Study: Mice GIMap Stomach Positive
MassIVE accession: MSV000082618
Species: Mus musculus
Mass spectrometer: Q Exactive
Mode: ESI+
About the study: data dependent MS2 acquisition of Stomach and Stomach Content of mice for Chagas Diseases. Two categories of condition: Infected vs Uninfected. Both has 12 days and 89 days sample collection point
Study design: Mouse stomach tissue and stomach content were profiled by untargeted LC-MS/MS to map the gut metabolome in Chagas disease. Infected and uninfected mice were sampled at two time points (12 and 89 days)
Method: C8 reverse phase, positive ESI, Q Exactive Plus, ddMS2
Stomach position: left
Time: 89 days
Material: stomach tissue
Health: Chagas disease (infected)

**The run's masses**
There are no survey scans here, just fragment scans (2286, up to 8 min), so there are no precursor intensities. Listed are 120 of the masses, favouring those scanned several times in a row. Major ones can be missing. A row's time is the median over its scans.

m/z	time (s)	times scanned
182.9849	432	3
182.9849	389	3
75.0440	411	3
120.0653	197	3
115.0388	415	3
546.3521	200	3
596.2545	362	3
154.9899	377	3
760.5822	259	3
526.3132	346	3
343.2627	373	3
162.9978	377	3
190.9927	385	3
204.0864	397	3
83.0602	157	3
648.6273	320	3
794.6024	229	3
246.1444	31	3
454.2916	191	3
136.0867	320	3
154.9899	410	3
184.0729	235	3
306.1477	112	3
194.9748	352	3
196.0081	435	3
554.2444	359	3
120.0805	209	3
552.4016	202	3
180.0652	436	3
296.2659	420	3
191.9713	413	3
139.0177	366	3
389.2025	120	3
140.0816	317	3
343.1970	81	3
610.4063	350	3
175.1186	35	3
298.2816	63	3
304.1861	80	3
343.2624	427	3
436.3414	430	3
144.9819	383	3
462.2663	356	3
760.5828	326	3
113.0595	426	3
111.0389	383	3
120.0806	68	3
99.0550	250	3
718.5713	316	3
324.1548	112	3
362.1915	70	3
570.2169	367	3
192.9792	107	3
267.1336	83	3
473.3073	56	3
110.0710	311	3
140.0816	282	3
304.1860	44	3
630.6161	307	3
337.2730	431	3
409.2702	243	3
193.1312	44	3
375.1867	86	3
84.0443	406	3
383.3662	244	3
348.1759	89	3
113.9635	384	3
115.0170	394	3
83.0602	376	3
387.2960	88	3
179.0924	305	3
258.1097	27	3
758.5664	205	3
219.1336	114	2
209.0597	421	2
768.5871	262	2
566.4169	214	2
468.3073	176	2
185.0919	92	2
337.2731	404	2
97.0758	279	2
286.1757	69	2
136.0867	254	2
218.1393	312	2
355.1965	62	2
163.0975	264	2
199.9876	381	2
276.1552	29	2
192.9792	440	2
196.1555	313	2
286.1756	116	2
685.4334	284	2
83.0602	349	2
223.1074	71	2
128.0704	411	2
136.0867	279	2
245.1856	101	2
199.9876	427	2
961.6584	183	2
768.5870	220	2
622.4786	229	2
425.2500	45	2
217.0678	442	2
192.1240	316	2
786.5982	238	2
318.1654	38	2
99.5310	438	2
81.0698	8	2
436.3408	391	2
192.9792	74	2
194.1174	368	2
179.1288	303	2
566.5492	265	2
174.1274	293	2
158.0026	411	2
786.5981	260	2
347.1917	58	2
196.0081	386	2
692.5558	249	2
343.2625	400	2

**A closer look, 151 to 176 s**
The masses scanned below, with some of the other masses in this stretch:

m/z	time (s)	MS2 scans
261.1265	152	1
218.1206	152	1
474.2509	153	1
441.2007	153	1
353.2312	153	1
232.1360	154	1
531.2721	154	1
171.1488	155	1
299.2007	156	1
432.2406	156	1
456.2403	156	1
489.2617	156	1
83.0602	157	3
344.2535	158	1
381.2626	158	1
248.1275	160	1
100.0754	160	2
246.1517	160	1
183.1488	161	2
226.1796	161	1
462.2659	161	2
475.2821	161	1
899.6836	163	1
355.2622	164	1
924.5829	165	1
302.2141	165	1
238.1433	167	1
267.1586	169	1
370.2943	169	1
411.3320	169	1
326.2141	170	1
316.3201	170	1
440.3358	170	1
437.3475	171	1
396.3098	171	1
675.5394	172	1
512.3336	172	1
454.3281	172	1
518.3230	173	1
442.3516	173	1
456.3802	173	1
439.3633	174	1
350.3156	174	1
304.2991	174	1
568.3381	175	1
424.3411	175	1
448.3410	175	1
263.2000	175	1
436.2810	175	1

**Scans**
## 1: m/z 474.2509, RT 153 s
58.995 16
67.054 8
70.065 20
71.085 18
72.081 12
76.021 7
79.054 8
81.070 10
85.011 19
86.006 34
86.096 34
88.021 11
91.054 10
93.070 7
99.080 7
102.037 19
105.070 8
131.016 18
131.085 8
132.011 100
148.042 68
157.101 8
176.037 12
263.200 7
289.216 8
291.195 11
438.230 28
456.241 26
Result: C23H40NO7S+; most likely C23H39NO7S as [M+H]+. No structure assigned. (p = 0.86). Class: Carboxylic acids and derivatives.
Peak formulas, by exact mass:
  58.995 = C2H3S+
  67.054 = C5H7+
  70.065 = C4H8N+
  71.085 = C5H11+
  72.081 = C4H10N+
  76.021 = C2H6NS+
  79.054 = C6H7+
  81.070 = C6H9+
  85.011 = C4H5S+
  86.006 = C3H4NS+
  86.096 = C5H12N+
  88.021 = C3H6NS+
  91.054 = C7H7+
  93.070 = C7H9+
  99.080 = C6H11O+
  102.037 = C4H8NS+
  105.070 = C8H9+
  131.016 = C5H7O2S+
  131.085 = C10H11+
  132.011 = C4H6NO2S+
  148.042 = C5H10NO2S+
  157.101 = C12H13+
  176.037 = C6H10NO3S+
  263.200 = C17H27O2+
  289.216 = C19H29O2+
  291.195 = C18H27O3+
  438.230 = C23H36NO5S+ (2 H2O lost)
  456.241 = C23H38NO6S+ (H2O lost)

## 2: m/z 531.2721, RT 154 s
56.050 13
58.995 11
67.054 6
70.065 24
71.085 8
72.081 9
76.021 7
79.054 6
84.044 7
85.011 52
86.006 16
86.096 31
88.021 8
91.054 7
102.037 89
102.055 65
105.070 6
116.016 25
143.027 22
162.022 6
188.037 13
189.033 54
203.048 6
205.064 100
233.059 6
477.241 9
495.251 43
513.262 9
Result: Tentative composition C25H43N2O8S+. Another ion of the same compound would help confirm this. (p = 0.61).
Peak formulas, by exact mass:
  56.050 = C3H6N+
  58.995 = C2H3S+
  67.054 = C5H7+
  70.065 = C4H8N+
  71.085 = C5H11+
  72.081 = C4H10N+
  76.021 = C2H6NS+
  79.054 = C6H7+
  84.044 = C4H6NO+
  85.011 = C4H5S+
  86.006 = C3H4NS+
  86.096 = C5H12N+
  88.021 = C3H6NS+
  91.054 = C7H7+
  102.037 = C4H8NS+
  102.055 = C4H8NO2+
  105.070 = C8H9+
  116.016 = C4H6NOS+
  143.027 = C5H7N2OS+
  162.022 = C5H8NO3S+
  188.037 = C7H10NO3S+
  477.241 = C25H37N2O5S+ (3 H2O lost)
  495.251 = C25H39N2O6S+ (2 H2O lost)
  513.262 = C25H41N2O7S+ (H2O lost)

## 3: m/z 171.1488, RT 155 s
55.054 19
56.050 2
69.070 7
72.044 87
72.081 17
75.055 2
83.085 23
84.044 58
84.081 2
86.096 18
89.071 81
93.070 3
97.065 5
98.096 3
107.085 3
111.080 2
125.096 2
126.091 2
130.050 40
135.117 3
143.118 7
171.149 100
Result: C9H19N2O+; most likely C9H18N2O as [M+H]+. No structure assigned. (p = 0.77).
Peak formulas, by exact mass:
  55.054 = C4H7+
  69.070 = C5H9+
  72.044 = C3H6NO+ (C6H13N lost)
  72.081 = C4H10N+ (C5H9NO lost)
  83.085 = C6H11+ (C3H8N2O lost)
  84.044 = C4H6NO+ (C5H13N lost)
  86.096 = C5H12N+ (C4H7NO lost)
  89.071 = C3H9N2O+ (C6H10 lost)
  97.065 = C6H9O+ (C3H10N2 lost)
  143.118 = C7H15N2O+ (C2H4 lost)
  171.149 = C9H19N2O+ (precursor)
Ranked candidates for C9H18N2O [M+H]+:
  3-Cyclohexyl-1,1-dimethylurea, CN(C)C(=O)NC1CCCCC1 0.41
  something else 0.59

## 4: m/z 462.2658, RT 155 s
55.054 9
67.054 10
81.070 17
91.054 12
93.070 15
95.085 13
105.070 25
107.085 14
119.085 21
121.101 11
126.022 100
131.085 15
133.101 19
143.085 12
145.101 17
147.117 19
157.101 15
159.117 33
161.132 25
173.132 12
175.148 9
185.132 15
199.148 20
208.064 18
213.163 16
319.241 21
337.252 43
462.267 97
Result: Tentative composition C26H40NO4S+. (p = 0.64).
Peak formulas, by exact mass:
  55.054 = C4H7+
  67.054 = C5H7+
  81.070 = C6H9+
  91.054 = C7H7+
  93.070 = C7H9+
  95.085 = C7H11+
  105.070 = C8H9+
  107.085 = C8H11+
  119.085 = C9H11+
  121.101 = C9H13+
  126.022 = C2H8NO3S+
  131.085 = C10H11+
  133.101 = C10H13+
  143.085 = C11H11+
  145.101 = C11H13+
  147.117 = C11H15+
  157.101 = C12H13+
  159.117 = C12H15+
  161.132 = C12H17+
  173.132 = C13H17+
  175.148 = C13H19+
  185.132 = C14H17+
  199.148 = C15H19+
  208.064 = C7H14NO4S+
  213.163 = C16H21+
  319.241 = C24H31+
  337.252 = C24H33O+
  462.267 = C26H40NO4S+ (precursor)

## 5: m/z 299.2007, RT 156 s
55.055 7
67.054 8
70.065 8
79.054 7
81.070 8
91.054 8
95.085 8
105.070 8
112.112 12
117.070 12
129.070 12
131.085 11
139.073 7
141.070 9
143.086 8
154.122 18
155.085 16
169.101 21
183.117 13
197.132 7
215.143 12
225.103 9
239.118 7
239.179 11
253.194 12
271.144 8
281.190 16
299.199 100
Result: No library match. No formula scored well. Neutral losses: H2O to 281.190, CH2O2 to 253.194, C2H4O2 to 239.179. Fragments with one fitting formula: 169.101 C13H13+, 155.085 C12H11+, 143.086 C11H11+, 141.070 C11H9+, 131.085 C10H11+, 129.070 C10H9+, 117.070 C9H9+, 112.112 C7H14N+, 105.070 C8H9+, 95.085 C7H11+, 91.054 C7H7+, 81.070 C6H9+, 79.054 C6H7+, 70.065 C4H8N+, 67.054 C5H7+, 55.055 C4H7+. Commonly read as 91.054 (benzyl or tropylium), 70.065 (proline immonium), though other structures fit.

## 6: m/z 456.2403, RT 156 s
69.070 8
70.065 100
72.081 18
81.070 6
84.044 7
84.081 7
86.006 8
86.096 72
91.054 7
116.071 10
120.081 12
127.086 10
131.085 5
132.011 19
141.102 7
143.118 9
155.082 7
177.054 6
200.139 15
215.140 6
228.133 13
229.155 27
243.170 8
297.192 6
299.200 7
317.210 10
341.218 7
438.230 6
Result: Appears at about the same time as scan 1, and together they fit one molecule, C23H39NO7S, as [M+H]+ there and [M+H-H2O]+ here. That would make the ion C23H38NO6S+.
Peak formulas, by exact mass:
  69.070 = C5H9+
  70.065 = C4H8N+
  72.081 = C4H10N+
  81.070 = C6H9+
  84.044 = C4H6NO+
  84.081 = C5H10N+
  86.006 = C3H4NS+
  86.096 = C5H12N+
  91.054 = C7H7+
  116.071 = C5H10NO2+
  120.081 = C8H10N+
  131.085 = C10H11+
  132.011 = C4H6NO2S+
  177.054 = C10H9O3+
  299.200 = C20H27O2+
  317.210 = C20H29O3+
  438.230 = C23H36NO5S+ (H2O lost)

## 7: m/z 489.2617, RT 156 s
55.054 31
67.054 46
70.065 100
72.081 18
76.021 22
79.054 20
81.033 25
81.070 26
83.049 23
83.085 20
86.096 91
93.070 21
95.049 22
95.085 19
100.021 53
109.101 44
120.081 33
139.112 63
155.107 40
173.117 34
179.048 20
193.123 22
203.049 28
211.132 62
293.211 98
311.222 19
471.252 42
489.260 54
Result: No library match. Candidate ion formulas, none certain: C23H41N2O7S+ 0.83. The first would be C23H40N2O7S as [M+H]+. Under C23H41N2O7S+: fragments: 471.252 C23H39N2O6S+, 311.222 C18H31O4+, 293.211 C18H29O3+, 211.132 C12H19O3+, 193.123 C12H17O2+, 173.117 C9H17O3+, 155.107 C9H15O2+, 139.112 C9H15O+, 120.081 C8H10N+, 109.101 C8H13+, 100.021 C4H6NS+, 95.085 C7H11+, 95.049 C6H7O+, 93.070 C7H9+, 86.096 C5H12N+, 83.085 C6H11+, 83.049 C5H7O+, 81.070 C6H9+, 81.033 C5H5O+, 79.054 C6H7+, 76.021 C2H6NS+, 72.081 C4H10N+, 70.065 C4H8N+, 67.054 C5H7+, 55.054 C4H7+. Neutral losses: H2O to 471.252.

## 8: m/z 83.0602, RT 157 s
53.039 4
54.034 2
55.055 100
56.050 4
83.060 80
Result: C4H7N2+; most likely C4H6N2 as [M+H]+. No structure assigned.

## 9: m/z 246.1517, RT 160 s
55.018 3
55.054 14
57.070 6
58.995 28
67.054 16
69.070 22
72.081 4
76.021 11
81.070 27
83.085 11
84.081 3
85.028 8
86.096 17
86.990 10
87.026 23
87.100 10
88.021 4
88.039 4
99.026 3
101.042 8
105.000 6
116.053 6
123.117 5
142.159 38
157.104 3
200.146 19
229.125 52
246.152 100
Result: [M+H]+ of C12H23NO2S; best candidate, uncertain: 2-octyl-1,3-thiazolidine-4-carboxylic acid, CCCCCCCCC1NC(C(=O)O)CS1. (p = 0.70). Class: Carboxylic acids and derivatives.
Peak formulas, by exact mass:
  55.018 = C3H3O+
  55.054 = C4H7+
  57.070 = C4H9+
  58.995 = C2H3S+
  67.054 = C5H7+
  69.070 = C5H9+
  72.081 = C4H10N+
  76.021 = C2H6NS+
  81.070 = C6H9+
  83.085 = C6H11+
  84.081 = C5H10N+
  85.028 = C4H5O2+
  86.096 = C5H12N+
  86.990 = C3H3OS+
  87.026 = C4H7S+
  88.021 = C3H6NS+
  88.039 = C3H6NO2+
  99.026 = C5H7S+
  101.042 = C5H9S+
  105.000 = C3H5O2S+
  116.053 = C5H10NS+
  123.117 = C9H15+
  142.159 = C9H20N+
  157.104 = C9H17S+ (C3H7NO2 lost)
  200.146 = C11H22NS+ (CH2O2 lost)
  229.125 = C12H21O2S+ (NH3 lost)
  246.152 = C12H24NO2S+ (precursor)
Ranked candidates for C12H23NO2S [M+H]+:
  2-octyl-1,3-thiazolidine-4-carboxylic acid, CCCCCCCCC1NC(C(=O)O)CS1 0.70
  something else 0.30

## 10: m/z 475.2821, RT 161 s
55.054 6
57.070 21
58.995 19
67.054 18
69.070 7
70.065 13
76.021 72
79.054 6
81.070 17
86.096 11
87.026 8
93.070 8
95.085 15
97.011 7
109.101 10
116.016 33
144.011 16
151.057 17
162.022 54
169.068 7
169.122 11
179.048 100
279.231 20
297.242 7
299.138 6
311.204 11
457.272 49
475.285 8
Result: Tentative composition C23H43N2O6S+. (p = 0.85). Class: Carboxylic acids and derivatives.
Peak formulas, by exact mass:
  55.054 = C4H7+
  57.070 = C4H9+
  58.995 = C2H3S+
  67.054 = C5H7+
  69.070 = C5H9+
  70.065 = C4H8N+
  76.021 = C2H6NS+
  79.054 = C6H7+
  81.070 = C6H9+
  86.096 = C5H12N+
  87.026 = C4H7S+
  93.070 = C7H9+
  95.085 = C7H11+
  97.011 = C5H5S+
  109.101 = C8H13+
  116.016 = C4H6NOS+
  144.011 = C5H6NO2S+
  151.057 = C9H11S+
  162.022 = C5H8NO3S+
  169.068 = C9H13OS+
  169.122 = C10H17O2+
  279.231 = C18H31O2+
  297.242 = C18H33O3+
  311.204 = C18H31O2S+
  457.272 = C23H41N2O5S+ (H2O lost)
  475.285 = C23H43N2O6S+ (precursor)

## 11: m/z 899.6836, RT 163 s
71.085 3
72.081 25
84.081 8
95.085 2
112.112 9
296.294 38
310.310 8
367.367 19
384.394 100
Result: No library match. No formula scored well. Fragments with one fitting formula: 112.112 C7H14N+, 84.081 C5H10N+, 72.081 C4H10N+.

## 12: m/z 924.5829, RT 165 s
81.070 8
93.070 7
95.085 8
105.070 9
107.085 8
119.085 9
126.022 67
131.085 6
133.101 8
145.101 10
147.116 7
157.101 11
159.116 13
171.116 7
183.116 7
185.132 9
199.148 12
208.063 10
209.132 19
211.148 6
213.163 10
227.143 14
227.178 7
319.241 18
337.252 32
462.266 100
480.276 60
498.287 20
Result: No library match. No formula scored well. Fragments with one fitting formula: 171.116 C13H15+, 159.116 C12H15+, 157.101 C12H13+, 147.116 C11H15+, 145.101 C11H13+, 133.101 C10H13+, 131.085 C10H11+, 119.085 C9H11+, 107.085 C8H11+, 105.070 C8H9+, 95.085 C7H11+, 93.070 C7H9+, 81.070 C6H9+.

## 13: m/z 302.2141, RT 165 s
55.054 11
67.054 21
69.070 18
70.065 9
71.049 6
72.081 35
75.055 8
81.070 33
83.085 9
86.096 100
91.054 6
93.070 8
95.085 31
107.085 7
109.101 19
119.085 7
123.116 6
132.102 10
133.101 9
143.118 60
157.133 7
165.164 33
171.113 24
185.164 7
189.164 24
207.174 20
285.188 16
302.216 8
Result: Tentative composition C16H32NO2S+. A better scan would help confirm this. (p = 0.79).
Peak formulas, by exact mass:
  55.054 = C4H7+
  67.054 = C5H7+
  69.070 = C5H9+
  70.065 = C4H8N+
  71.049 = C4H7O+
  72.081 = C4H10N+
  81.070 = C6H9+
  83.085 = C6H11+
  86.096 = C5H12N+
  91.054 = C7H7+
  93.070 = C7H9+
  95.085 = C7H11+
  107.085 = C8H11+
  109.101 = C8H13+
  119.085 = C9H11+
  123.116 = C9H15+
  132.102 = C6H14NO2+
  133.101 = C10H13+
  165.164 = C12H21+
  189.164 = C14H21+
  207.174 = C14H23O+
  285.188 = C16H29O2S+ (NH3 lost)
  302.216 = C16H32NO2S+ (precursor)

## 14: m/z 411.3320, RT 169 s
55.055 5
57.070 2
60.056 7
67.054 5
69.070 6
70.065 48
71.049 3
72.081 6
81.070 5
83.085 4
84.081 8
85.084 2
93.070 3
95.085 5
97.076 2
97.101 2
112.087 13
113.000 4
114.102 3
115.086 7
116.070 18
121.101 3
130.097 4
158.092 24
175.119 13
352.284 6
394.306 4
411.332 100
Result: A weak lead: FA 16:1 amide of arginine, C22H42N4O3, [M+H]+. (p = 0.79).
Peak formulas, by exact mass:
  55.055 = C4H7+
  57.070 = C4H9+
  67.054 = C5H7+
  69.070 = C5H9+
  70.065 = C4H8N+
  71.049 = C4H7O+
  72.081 = C4H10N+
  81.070 = C6H9+
  83.085 = C6H11+
  84.081 = C5H10N+
  93.070 = C7H9+
  95.085 = C7H11+
  97.076 = C5H9N2+
  97.101 = C7H13+
  112.087 = C5H10N3+
  114.102 = C5H12N3+
  115.086 = C5H11N2O+
  116.070 = C5H10NO2+
  121.101 = C9H13+
  130.097 = C5H12N3O+
  158.092 = C6H12N3O2+
  175.119 = C6H15N4O2+
  352.284 = C21H38NO3+ (CH5N3 lost)
  394.306 = C22H40N3O3+ (NH3 lost)
  411.332 = C22H43N4O3+ (precursor)

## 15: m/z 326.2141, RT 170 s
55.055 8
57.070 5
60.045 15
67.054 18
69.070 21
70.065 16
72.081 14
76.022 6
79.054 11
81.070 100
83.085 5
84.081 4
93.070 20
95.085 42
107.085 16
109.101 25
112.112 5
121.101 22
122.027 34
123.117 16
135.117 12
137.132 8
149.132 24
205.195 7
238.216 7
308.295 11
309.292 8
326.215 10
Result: [M+H]+ of C18H31NO2S; best candidate, uncertain: S-farnesylcysteine, CC(C)=CCCC(C)=CCCC(C)=CCSCC(N)C(=O)O. (p = 0.69). Class: Prenol lipids.
Peak formulas, by exact mass:
  55.055 = C4H7+
  57.070 = C4H9+
  60.045 = C2H6NO+
  67.054 = C5H7+
  69.070 = C5H9+
  70.065 = C4H8N+
  72.081 = C4H10N+
  76.022 = C2H6NS+
  79.054 = C6H7+
  81.070 = C6H9+
  83.085 = C6H11+
  84.081 = C5H10N+
  93.070 = C7H9+
  95.085 = C7H11+
  107.085 = C8H11+
  109.101 = C8H13+
  112.112 = C7H14N+
  121.101 = C9H13+
  122.027 = C3H8NO2S+
  123.117 = C9H15+
  135.117 = C10H15+
  137.132 = C10H17+
  149.132 = C11H17+
  205.195 = C15H25+
  238.216 = C15H28NO+ (C3H4OS lost)
  326.215 = C18H32NO2S+ (precursor)
Ranked candidates for C18H31NO2S [M+H]+:
  S-farnesylcysteine, CC(C)=CCCC(C)=CCCC(C)=CCSCC(N)C(=O)O 0.69
  CC(C)=CCCC(C)=CCCC(C)=CCNC(CS)C(=O)O 0.08
  something else 0.23

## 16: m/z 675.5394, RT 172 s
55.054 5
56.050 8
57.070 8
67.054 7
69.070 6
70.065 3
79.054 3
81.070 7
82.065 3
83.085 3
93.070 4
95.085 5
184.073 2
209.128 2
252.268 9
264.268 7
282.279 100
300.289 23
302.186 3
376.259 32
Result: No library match. No formula scored well. Fragments with one fitting formula: 95.085 C7H11+, 81.070 C6H9+, 69.070 C5H9+, 67.054 C5H7+, 57.070 C4H9+, 56.050 C3H6N+, 55.054 C4H7+.

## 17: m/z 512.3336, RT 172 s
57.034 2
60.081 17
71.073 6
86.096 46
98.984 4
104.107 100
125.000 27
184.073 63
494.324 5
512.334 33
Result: A weak lead: LPC 16:0;O, C24H50NO8P, [M+H]+. (p = 0.98).
Peak formulas, by exact mass:
  60.081 = C3H10N+
  86.096 = C5H12N+
  104.107 = C5H14NO+
  125.000 = C2H6O4P+
  184.073 = C5H15NO4P+
  494.324 = C24H49NO7P+ (H2O lost)
  512.334 = C24H51NO8P+ (precursor)

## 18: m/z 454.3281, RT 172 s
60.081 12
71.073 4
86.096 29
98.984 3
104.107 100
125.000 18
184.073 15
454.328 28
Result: Probably LPC O-14:0, C22H48NO6P, as [M+H]+. (p = 0.81).
Peak formulas, by exact mass:
  60.081 = C3H10N+
  86.096 = C5H12N+
  104.107 = C5H14NO+
  125.000 = C2H6O4P+
  184.073 = C5H15NO4P+
  454.328 = C22H49NO6P+ (precursor)

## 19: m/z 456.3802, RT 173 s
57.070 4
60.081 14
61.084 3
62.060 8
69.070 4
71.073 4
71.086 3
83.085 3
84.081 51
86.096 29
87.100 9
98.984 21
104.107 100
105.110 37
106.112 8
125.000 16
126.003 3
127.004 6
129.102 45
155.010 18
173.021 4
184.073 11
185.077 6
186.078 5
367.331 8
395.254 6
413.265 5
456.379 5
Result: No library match. No formula scored well. Fragments with one fitting formula: 129.102 C6H13N2O+, 104.107 C5H14NO+, 86.096 C5H12N+, 84.081 C5H10N+, 62.060 C2H8NO+, 60.081 C3H10N+. Commonly read as 104.107 (choline), 84.081 (lysine or pipecolate immonium), though other structures fit.

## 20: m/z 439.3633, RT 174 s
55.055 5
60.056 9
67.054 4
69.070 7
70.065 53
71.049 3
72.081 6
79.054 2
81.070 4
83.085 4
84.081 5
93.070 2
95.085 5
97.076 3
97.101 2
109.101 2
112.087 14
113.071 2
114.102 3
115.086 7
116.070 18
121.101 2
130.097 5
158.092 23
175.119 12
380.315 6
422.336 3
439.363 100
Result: A weak lead: FA 18:1 amide of arginine, C24H46N4O3, [M+H]+. (p = 0.52).
Peak formulas, by exact mass:
  55.055 = C4H7+
  67.054 = C5H7+
  69.070 = C5H9+
  70.065 = C4H8N+
  71.049 = C4H7O+
  72.081 = C4H10N+
  81.070 = C6H9+
  83.085 = C6H11+
  84.081 = C5H10N+
  95.085 = C7H11+
  97.076 = C5H9N2+
  97.101 = C7H13+
  112.087 = C5H10N3+
  114.102 = C5H12N3+
  115.086 = C5H11N2O+
  116.070 = C5H10NO2+
  130.097 = C5H12N3O+
  158.092 = C6H12N3O2+
  175.119 = C6H15N4O2+
  380.315 = C23H42NO3+ (CH5N3 lost)
  422.336 = C24H44N3O3+ (NH3 lost)
  439.363 = C24H47N4O3+ (precursor)

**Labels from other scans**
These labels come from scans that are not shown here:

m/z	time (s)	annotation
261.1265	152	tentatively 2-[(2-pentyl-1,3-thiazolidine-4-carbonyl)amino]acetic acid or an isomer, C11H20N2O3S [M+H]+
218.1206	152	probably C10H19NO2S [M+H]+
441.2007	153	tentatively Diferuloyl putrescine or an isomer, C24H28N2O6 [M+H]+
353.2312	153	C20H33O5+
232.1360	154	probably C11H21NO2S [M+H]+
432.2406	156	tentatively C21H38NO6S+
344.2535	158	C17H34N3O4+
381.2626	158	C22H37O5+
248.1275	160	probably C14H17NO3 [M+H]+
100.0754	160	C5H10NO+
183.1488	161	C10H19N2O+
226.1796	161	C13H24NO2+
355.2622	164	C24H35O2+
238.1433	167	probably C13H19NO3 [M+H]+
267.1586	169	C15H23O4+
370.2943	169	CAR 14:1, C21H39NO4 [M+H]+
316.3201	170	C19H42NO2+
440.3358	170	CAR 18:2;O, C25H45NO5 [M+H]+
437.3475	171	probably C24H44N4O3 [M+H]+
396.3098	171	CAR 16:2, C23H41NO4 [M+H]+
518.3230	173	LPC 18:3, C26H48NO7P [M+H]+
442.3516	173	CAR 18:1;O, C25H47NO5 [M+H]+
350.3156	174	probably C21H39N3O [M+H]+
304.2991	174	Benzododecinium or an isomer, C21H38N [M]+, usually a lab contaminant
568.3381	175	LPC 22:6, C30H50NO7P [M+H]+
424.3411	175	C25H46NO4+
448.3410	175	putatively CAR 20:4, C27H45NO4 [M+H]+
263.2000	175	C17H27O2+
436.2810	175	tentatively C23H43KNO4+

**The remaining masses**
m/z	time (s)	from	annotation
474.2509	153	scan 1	probably C23H39NO7S [M+H]+
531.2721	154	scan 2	tentatively C25H43N2O8S+
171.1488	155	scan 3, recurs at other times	probably C9H18N2O [M+H]+ (perhaps background, or a peak's tail)
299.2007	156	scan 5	unassigned
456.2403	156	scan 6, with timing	probably [M+H-H2O]+ of the molecule that gives 474.2509 (C23H39NO7S)
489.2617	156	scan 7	unassigned
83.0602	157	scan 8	probably C4H6N2 [M+H]+
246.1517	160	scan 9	tentatively 2-octyl-1,3-thiazolidine-4-carboxylic acid, C12H23NO2S [M+H]+
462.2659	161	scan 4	tentatively C26H40NO4S+
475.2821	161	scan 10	tentatively C23H43N2O6S+
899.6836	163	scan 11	unassigned
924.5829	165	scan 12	unassigned
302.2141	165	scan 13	tentatively C16H32NO2S+
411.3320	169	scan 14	tentatively FA 16:1 amide of arginine, C22H42N4O3 [M+H]+
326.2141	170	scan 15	tentatively S-farnesylcysteine, C18H31NO2S [M+H]+
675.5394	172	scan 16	unassigned
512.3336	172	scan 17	tentatively LPC 16:0;O, C24H50NO8P [M+H]+
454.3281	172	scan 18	likely LPC O-14:0, C22H48NO6P [M+H]+
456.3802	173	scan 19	unassigned
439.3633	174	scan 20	tentatively FA 18:1 amide of arginine, C24H46N4O3 [M+H]+

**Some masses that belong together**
- At 153 s, 2 masses probably come from one molecule, C23H39NO7S: 474.2509 [M+H]+ and 456.2403 [M+H-H2O]+.